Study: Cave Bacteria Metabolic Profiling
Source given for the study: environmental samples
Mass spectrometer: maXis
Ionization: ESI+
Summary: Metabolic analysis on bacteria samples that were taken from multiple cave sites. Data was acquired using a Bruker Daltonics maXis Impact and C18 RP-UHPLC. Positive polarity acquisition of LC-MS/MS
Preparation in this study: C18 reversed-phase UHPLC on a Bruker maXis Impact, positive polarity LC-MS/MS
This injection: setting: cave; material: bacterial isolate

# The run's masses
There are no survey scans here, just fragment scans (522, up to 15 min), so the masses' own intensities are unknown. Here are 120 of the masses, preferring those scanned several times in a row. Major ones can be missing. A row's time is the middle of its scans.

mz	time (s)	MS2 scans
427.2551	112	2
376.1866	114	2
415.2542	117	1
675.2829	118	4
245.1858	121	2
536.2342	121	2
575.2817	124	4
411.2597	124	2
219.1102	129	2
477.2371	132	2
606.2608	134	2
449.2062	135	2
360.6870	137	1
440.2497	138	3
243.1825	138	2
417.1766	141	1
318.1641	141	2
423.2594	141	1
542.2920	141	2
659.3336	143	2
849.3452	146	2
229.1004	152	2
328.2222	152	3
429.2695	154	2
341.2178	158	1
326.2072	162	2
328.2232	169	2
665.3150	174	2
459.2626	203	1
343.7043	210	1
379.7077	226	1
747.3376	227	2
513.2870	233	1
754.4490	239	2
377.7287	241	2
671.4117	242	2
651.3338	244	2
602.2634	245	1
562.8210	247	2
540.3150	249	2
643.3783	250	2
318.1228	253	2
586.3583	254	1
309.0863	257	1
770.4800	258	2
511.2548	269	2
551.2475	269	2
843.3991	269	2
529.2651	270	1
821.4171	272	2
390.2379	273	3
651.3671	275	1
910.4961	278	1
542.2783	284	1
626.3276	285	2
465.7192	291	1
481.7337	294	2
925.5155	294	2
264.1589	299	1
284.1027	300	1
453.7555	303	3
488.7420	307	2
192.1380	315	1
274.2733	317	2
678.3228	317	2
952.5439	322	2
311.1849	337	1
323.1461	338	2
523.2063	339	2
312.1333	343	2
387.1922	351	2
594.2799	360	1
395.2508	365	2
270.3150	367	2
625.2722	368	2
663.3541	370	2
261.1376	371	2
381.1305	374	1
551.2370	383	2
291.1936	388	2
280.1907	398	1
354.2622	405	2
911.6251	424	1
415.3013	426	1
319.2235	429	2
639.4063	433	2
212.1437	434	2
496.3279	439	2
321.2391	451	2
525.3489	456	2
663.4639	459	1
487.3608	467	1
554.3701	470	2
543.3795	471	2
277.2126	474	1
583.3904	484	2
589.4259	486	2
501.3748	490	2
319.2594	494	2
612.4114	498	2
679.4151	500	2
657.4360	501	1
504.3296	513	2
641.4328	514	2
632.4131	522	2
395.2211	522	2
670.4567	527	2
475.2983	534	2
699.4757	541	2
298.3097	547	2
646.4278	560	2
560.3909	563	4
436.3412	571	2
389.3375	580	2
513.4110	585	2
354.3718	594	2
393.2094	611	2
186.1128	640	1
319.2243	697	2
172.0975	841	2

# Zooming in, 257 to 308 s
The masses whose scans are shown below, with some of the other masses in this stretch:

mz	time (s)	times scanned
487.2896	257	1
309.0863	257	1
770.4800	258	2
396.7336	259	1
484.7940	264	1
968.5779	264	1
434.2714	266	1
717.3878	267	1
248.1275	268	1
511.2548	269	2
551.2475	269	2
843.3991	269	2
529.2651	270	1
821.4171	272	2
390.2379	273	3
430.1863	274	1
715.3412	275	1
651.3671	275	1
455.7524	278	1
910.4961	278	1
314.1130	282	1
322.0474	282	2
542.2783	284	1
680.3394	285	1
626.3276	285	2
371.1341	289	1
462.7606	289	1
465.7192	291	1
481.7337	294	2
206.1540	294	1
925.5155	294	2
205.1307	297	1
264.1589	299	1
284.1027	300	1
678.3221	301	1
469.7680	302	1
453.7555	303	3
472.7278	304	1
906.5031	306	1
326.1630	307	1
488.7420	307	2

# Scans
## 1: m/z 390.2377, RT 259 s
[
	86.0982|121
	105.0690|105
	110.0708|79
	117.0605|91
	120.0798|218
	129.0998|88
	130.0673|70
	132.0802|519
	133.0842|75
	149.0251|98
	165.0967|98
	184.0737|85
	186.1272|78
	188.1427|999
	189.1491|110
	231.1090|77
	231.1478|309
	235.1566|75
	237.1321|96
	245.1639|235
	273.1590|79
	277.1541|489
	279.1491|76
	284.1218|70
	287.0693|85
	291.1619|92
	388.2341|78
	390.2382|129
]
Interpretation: Ion formula probably C21H32N3O4+. This scan alone may not settle the call.
Peak formulas, by exact mass: 86.0982 C5H12N+ | 105.0690 C8H9+ | 110.0708 C5H8N3+ | 120.0798 C8H10N+ | 132.0802 C9H10N+ | 149.0251 C8H5O3+ | 186.1272 C13H16N+ | 188.1427 C13H18N+ | 189.1491 C10H21O3+ | 231.1478 C14H19N2O+ | 245.1639 C15H21N2O+ | 273.1590 C16H21N2O2+ | 277.1541 C15H21N2O3+ | 279.1491 C18H19N2O+

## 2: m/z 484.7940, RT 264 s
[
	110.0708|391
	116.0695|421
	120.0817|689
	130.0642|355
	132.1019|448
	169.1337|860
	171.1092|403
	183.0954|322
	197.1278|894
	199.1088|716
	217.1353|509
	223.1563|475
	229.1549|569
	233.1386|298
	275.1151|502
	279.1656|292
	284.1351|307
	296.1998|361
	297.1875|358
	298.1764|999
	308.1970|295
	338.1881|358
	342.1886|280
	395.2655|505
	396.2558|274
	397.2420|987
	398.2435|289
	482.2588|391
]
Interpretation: Fragments with one fitting formula: 116.0695 C5H10NO2+. Formula: undetermined. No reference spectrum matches.

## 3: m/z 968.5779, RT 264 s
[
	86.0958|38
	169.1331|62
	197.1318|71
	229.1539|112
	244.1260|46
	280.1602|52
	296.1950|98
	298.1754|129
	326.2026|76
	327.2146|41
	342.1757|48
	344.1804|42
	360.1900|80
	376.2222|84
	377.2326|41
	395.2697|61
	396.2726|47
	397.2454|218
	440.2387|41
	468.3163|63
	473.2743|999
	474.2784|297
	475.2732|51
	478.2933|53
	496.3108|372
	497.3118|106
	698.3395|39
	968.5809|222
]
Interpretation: Ion C49H78N9O11+, likely [M+H]+ of C49H77N9O11; structure open. Class: Polypeptides.
Peak formulas, by exact mass: 169.1331 C9H17N2O+ | 197.1318 C15H17+ | 968.5809 C49H78N9O11+ (precursor)
Possible structures for C49H77N9O11 [M+H]+ (probability): CC(C)CC(NC(=O)C(Cc1ccccc1)NC(=O)C1CCCN1C(=O)C1CCCN1C(=O)C(NC(=O)C(NC(=O)C(NC(=O)C1CCCN1C(=O)C(N)C(C)O)C(C)C)C(C)C)C(C)C)C(=O)O, p=0.38 | something else, p=0.62

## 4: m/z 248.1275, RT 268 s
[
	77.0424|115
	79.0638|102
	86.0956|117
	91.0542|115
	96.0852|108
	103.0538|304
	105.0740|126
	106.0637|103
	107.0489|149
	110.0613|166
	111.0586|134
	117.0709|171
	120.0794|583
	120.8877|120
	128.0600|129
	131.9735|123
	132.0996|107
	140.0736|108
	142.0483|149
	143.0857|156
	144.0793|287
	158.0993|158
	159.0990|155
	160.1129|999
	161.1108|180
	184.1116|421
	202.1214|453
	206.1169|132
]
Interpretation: Ion formula C14H18NO3+; adduct and structure open.
Peak formulas, by exact mass: 86.0956 C5H12N+ | 91.0542 C7H7+ | 103.0538 C8H7+ | 106.0637 C7H8N+ | 107.0489 C7H7O+ | 110.0613 C6H8NO+ | 117.0709 C9H9+ | 120.0794 C8H10N+ | 142.0483 C6H8NO3+ | 143.0857 C11H11+ | 144.0793 C10H10N+ | 160.1129 C11H14N+ (C3H4O3 lost) | 184.1116 C13H14N+ (CH2O2 + H2O lost) | 202.1214 C13H16NO+ (CH2O2 lost) | 206.1169 C12H16NO2+ (C2H2O lost)

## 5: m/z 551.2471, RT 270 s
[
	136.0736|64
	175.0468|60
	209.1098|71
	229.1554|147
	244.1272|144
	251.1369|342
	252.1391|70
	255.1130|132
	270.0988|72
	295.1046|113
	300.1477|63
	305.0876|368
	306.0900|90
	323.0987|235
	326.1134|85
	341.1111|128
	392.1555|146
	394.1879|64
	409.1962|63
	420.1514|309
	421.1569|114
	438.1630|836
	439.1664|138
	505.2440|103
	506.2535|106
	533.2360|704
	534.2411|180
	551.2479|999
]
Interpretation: Ion C27H36N4NaO7+, likely [M+Na]+ of C27H36N4O7; structure open. This scan alone may not settle the call.
Peak formulas, by exact mass: 209.1098 C14H13N2+ | 420.1514 C21H23N3NaO5+ | 505.2440 C26H34N4NaO5+ (CH2O2 lost) | 533.2360 C27H34N4NaO6+ (H2O lost) | 551.2479 C27H36N4NaO7+ (precursor)

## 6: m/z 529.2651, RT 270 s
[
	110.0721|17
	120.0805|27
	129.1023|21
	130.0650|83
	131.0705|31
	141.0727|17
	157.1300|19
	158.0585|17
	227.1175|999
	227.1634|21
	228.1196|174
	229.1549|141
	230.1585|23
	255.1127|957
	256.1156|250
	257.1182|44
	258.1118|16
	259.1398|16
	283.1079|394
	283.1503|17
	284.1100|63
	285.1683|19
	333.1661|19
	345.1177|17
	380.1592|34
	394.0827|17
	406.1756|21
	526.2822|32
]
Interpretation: Elutes with scan 5, and together they fit one molecule, C27H36N4O7, as [M+Na]+ there and [M+H]+ here. So this ion is probably C27H37N4O7+.
Peak formulas, by exact mass: 130.0650 C9H8N+ | 227.1175 C14H15N2O+ | 229.1549 C11H21N2O3+ | 255.1127 C15H15N2O2+ | 283.1079 C16H15N2O3+

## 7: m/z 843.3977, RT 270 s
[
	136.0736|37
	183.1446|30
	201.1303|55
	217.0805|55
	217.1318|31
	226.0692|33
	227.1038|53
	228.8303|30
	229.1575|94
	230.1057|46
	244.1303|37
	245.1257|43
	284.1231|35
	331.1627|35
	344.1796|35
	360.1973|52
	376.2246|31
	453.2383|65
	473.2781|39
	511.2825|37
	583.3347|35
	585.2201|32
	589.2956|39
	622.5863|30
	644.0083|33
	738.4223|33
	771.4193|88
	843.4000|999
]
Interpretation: Ion C41H56N8NaO10+, likely [M+Na]+ of C41H56N8O10; structure open. Another ion of the same compound would help confirm this.
Peak formulas, by exact mass: 230.1057 C11H12N5O+ | 738.4223 C38H56N7O8+ | 843.4000 C41H56N8NaO10+ (precursor)

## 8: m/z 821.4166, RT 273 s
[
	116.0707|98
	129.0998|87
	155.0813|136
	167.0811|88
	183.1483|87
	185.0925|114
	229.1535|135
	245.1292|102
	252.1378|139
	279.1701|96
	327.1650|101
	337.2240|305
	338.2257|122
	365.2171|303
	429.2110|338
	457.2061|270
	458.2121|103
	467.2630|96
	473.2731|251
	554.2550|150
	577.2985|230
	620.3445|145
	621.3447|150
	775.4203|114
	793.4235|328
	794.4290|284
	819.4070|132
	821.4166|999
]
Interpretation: Elutes with scan 7, and the two masses fit one molecule, C41H56N8O10, as [M+Na]+ there and [M+H]+ here. The ion is then C41H57N8O10+.
Peak formulas, by exact mass: 116.0707 C5H10NO2+ | 155.0813 C7H11N2O2+ | 167.0811 C8H11N2O2+ | 183.1483 C10H19N2O+ | 185.0925 C8H13N2O3+ | 252.1378 C17H18NO+ | 775.4203 C40H55N8O8+ (CH2O2 lost) | 793.4235 C40H57N8O9+ (CO lost) | 821.4166 C41H57N8O10+ (precursor)

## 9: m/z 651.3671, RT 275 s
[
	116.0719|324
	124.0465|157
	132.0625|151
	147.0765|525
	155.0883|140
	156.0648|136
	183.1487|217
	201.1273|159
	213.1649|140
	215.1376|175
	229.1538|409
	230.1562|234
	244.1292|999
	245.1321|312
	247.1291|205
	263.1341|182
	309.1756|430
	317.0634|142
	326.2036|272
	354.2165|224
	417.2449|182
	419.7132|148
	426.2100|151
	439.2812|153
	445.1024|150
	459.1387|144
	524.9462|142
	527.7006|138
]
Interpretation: Ion formula probably C31H51N6O9+. This scan alone may not settle the call.
Peak formulas, by exact mass: 116.0719 C5H10NO2+ | 147.0765 C5H11N2O3+ | 156.0648 C7H10NO3+ | 183.1487 C10H19N2O+ | 201.1273 C14H17O+ | 213.1649 C16H21+ | 229.1538 C11H21N2O3+ | 230.1562 C15H20NO+ | 244.1292 C10H18N3O4+ | 263.1341 C9H19N4O5+ | 309.1756 C11H25N4O6+ | 326.2036 C11H28N5O6+ | 426.2100 C21H32NO8+

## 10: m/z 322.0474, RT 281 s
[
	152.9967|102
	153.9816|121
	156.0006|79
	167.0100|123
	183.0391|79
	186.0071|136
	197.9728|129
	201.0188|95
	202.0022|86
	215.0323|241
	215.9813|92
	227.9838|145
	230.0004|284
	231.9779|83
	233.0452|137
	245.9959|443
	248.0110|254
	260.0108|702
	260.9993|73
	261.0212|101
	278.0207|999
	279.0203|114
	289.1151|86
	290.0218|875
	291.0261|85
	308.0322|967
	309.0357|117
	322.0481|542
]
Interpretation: Precursor loses CH4O to 290.0218. Tentative formulas, best first: C15H13ClNO5+, score 0.09. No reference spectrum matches.

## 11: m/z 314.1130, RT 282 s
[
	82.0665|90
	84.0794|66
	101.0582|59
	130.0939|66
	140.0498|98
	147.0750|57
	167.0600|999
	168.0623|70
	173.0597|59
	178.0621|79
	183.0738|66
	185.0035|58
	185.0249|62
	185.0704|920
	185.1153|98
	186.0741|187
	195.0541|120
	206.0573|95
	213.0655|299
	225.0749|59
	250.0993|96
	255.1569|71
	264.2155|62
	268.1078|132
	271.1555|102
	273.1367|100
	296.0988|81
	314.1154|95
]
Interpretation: Tentatively CC(O)C(NC(=O)c1cc2c(cn1)[nH]c1ccccc12)C(=O)O (C16H15N3O4, [M+H]+).
Peak formulas, by exact mass: 82.0665 C5H8N+ | 84.0794 C5H10N+ | 140.0498 C10H6N+ | 167.0600 C11H7N2+ | 173.0597 C11H9O2+ | 178.0621 C8H8N3O2+ | 185.0704 C11H9N2O+ | 195.0541 C12H7N2O+ | 206.0573 C9H8N3O3+ | 213.0655 C12H9N2O2+ | 250.0993 C15H12N3O+ (CH2O2 + H2O lost) | 268.1078 C15H14N3O2+ (CH2O2 lost) | 314.1154 C16H16N3O4+ (precursor)
Possible structures for C16H15N3O4 [M+H]+ (probability): CC(O)C(NC(=O)c1cc2c(cn1)[nH]c1ccccc12)C(=O)O, p=0.55 | CC(O)C(NC(=O)c1nccc2c1[nH]c1ccccc12)C(=O)O (in silico), p=0.04 | something else, p=0.41

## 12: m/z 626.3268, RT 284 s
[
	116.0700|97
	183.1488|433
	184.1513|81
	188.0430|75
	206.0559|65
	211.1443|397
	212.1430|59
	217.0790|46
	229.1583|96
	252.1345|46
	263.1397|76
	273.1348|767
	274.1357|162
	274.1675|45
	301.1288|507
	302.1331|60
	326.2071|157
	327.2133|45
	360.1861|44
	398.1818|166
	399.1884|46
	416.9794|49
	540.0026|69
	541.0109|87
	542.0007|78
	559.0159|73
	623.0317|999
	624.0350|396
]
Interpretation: Ion C31H44N7O7+, likely [M+H]+ of C31H43N7O7; structure open.
Peak formulas, by exact mass: 116.0700 C5H10NO2+ | 183.1488 C10H19N2O+ | 206.0559 C9H8N3O3+ | 211.1443 C11H19N2O2+ | 212.1430 C15H18N+ | 229.1583 C16H21O+ | 252.1345 C12H18N3O3+ | 263.1397 C14H19N2O3+

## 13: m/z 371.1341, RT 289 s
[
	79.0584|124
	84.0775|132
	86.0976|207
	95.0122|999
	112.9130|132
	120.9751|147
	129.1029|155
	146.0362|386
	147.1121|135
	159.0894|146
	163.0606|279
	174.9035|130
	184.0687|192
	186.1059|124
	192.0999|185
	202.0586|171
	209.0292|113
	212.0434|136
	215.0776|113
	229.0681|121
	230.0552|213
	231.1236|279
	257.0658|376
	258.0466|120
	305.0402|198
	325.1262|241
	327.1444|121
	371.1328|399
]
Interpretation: Precursor loses CO2 to 327.1444, CH2O2 to 325.1262. Fragments with one fitting formula: 86.0976 C5H12N+. Formula: undetermined. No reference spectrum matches.

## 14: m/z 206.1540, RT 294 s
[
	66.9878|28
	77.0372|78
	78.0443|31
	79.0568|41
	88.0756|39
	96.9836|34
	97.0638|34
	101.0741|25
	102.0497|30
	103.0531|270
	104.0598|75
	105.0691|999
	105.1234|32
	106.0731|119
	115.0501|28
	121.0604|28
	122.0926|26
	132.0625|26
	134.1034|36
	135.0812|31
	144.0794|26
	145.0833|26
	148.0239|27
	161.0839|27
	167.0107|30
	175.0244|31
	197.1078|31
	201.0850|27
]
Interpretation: Ion formula C13H20NO+; adduct and structure open. This scan alone may not settle the call.
Peak formulas, by exact mass: 77.0372 C6H5+ | 103.0531 C8H7+ | 105.0691 C8H9+

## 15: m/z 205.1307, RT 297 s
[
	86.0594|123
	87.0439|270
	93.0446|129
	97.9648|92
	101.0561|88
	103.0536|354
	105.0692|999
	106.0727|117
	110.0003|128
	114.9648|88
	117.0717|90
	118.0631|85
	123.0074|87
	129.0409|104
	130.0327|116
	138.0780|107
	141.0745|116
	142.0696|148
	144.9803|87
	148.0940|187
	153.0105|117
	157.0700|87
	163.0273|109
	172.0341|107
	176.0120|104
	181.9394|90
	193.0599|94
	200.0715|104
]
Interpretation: Fragments with one fitting formula: 86.0594 C4H8NO+. Formula: undetermined. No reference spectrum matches.

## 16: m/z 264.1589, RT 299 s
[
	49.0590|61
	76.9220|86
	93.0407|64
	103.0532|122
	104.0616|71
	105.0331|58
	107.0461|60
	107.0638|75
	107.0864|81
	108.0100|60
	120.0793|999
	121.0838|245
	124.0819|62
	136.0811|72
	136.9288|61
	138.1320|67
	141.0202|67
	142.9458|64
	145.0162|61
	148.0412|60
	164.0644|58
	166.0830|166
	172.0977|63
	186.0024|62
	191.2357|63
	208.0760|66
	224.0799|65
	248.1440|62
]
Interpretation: [M+H]+ of C15H21NO3; a weak lead is Phe-C6:0, CCCCCC(=O)NC(Cc1ccccc1)C(=O)O or something close to it. Class: Carboxylic acids and derivatives.
Peak formulas, by exact mass: 103.0532 C8H7+ | 105.0331 C7H5O+ | 107.0864 C8H11+ | 120.0793 C8H10N+ | 148.0412 C8H6NO2+ | 172.0977 C8H14NO3+ (C7H8 lost)
Possible structures for C15H21NO3 [M+H]+ (probability): Phe-C6:0, CCCCCC(=O)NC(Cc1ccccc1)C(=O)O, p=0.21 | 2-(4-methylpentanoylamino)-3-phenylpropanoic acid, CC(C)CCC(=O)NC(Cc1ccccc1)C(=O)O, p=0.10 | something else, p=0.69

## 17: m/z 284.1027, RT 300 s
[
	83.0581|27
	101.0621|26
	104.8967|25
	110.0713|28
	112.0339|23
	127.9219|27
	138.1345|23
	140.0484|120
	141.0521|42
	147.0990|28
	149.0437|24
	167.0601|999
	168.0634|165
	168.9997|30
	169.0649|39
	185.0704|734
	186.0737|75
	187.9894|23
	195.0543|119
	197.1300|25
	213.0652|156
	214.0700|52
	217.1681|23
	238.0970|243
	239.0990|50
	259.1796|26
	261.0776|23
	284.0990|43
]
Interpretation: Ion C15H14N3O3+, likely [M+H]+ of C15H13N3O3; structure open. Class: Indoles and derivatives.
Peak formulas, by exact mass: 140.0484 C10H6N+ | 167.0601 C11H7N2+ | 185.0704 C11H9N2O+ (C4H5NO2 lost) | 195.0543 C12H7N2O+ (C3H7NO2 lost) | 213.0652 C12H9N2O2+ (C3H5NO lost) | 238.0970 C14H12N3O+ (CH2O2 lost)
Possible structures for C15H13N3O3 [M+H]+ (probability): 2-(9H-pyrido[3,4-b]indole-3-carbonylamino)propanoic acid, CC(NC(=O)c1cc2c(cn1)[nH]c1ccccc12)C(=O)O, p=0.51 | CC(NC(=O)c1nccc2c1[nH]c1ccccc12)C(=O)O (in silico), p=0.08 | something else, p=0.41

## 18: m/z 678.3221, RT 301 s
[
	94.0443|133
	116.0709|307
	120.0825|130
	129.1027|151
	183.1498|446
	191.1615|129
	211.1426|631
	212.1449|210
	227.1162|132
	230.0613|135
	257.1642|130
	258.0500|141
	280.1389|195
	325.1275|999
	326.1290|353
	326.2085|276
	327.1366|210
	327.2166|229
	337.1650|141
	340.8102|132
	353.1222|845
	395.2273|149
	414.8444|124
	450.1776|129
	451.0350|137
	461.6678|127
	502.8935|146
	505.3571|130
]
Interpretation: Fragments with one fitting formula: 116.0709 C5H10NO2+. Formula: undetermined. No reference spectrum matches.

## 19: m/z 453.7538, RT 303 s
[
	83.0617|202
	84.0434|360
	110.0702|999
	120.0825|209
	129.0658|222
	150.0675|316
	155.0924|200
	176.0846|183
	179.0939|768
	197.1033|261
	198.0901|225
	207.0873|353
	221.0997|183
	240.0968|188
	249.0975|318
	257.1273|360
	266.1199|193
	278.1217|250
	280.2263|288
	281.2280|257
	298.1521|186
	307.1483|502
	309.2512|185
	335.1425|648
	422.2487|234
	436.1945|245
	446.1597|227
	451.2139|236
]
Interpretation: Fragments with one fitting formula: 83.0617 C4H7N2+. Formula: undetermined. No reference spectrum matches.

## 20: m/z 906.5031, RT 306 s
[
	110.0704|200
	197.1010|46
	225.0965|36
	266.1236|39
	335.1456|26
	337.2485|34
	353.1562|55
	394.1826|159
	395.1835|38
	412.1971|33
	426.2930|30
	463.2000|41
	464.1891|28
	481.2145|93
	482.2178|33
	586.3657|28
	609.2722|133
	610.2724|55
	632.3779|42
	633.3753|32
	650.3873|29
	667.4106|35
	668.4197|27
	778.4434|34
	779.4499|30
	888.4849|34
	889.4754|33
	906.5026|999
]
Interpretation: Ion C41H68N11O12+, likely [M+H]+ of C41H67N11O12; structure open.
Peak formulas, by exact mass: 110.0704 C5H8N3+ | 888.4849 C41H66N11O11+ (H2O lost) | 889.4754 C41H65N10O12+ (NH3 lost) | 906.5026 C41H68N11O12+ (precursor)

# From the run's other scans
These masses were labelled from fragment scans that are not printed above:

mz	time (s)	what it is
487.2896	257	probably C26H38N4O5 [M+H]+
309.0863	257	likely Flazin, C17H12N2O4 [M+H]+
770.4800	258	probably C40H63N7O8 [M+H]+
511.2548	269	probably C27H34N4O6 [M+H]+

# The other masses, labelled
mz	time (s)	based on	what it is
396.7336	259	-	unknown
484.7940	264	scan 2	unknown
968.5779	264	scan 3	probably C49H77N9O11 [M+H]+
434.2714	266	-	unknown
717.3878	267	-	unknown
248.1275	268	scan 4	C14H18NO3+
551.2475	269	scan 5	probably C27H36N4O7 [M+Na]+
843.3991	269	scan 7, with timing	probably [M+Na]+ of the molecule that gives 821.4171 (C41H56N8O10)
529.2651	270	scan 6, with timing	probably [M+H]+ of the molecule that gives 551.2475 (C27H36N4O7)
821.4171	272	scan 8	probably C41H56N8O10 [M+H]+
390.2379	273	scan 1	tentatively C21H32N3O4+
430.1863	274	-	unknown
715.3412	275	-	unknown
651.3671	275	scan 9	tentatively C31H51N6O9+
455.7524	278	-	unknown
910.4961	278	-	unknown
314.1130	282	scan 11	tentatively CC(O)C(NC(=O)c1cc2c(cn1)[nH]c1ccccc12)C(=O)O, C16H15N3O4 [M+H]+
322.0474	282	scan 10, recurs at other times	unknown (perhaps background, or a peak's tail)
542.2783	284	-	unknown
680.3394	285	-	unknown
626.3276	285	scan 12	probably C31H43N7O7 [M+H]+
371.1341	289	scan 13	unknown
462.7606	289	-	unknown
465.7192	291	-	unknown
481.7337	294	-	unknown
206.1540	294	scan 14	probably C13H20NO+
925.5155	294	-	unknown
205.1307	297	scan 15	unknown
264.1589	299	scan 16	tentatively Phe-C6:0 or an isomer, C15H21NO3 [M+H]+
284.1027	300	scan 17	probably C15H13N3O3 [M+H]+
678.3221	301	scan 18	unknown
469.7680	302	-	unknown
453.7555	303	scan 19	unknown
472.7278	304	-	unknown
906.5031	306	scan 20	probably C41H67N11O12 [M+H]+
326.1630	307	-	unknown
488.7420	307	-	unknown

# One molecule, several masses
- At 269 s, 2 masses probably come from one molecule, C27H36N4O7: 551.2475 [M+Na]+ and 529.2651 [M+H]+.
- At 272 s, 2 masses probably come from one molecule, C41H56N8O10: 821.4171 [M+H]+ and 843.3991 [M+Na]+.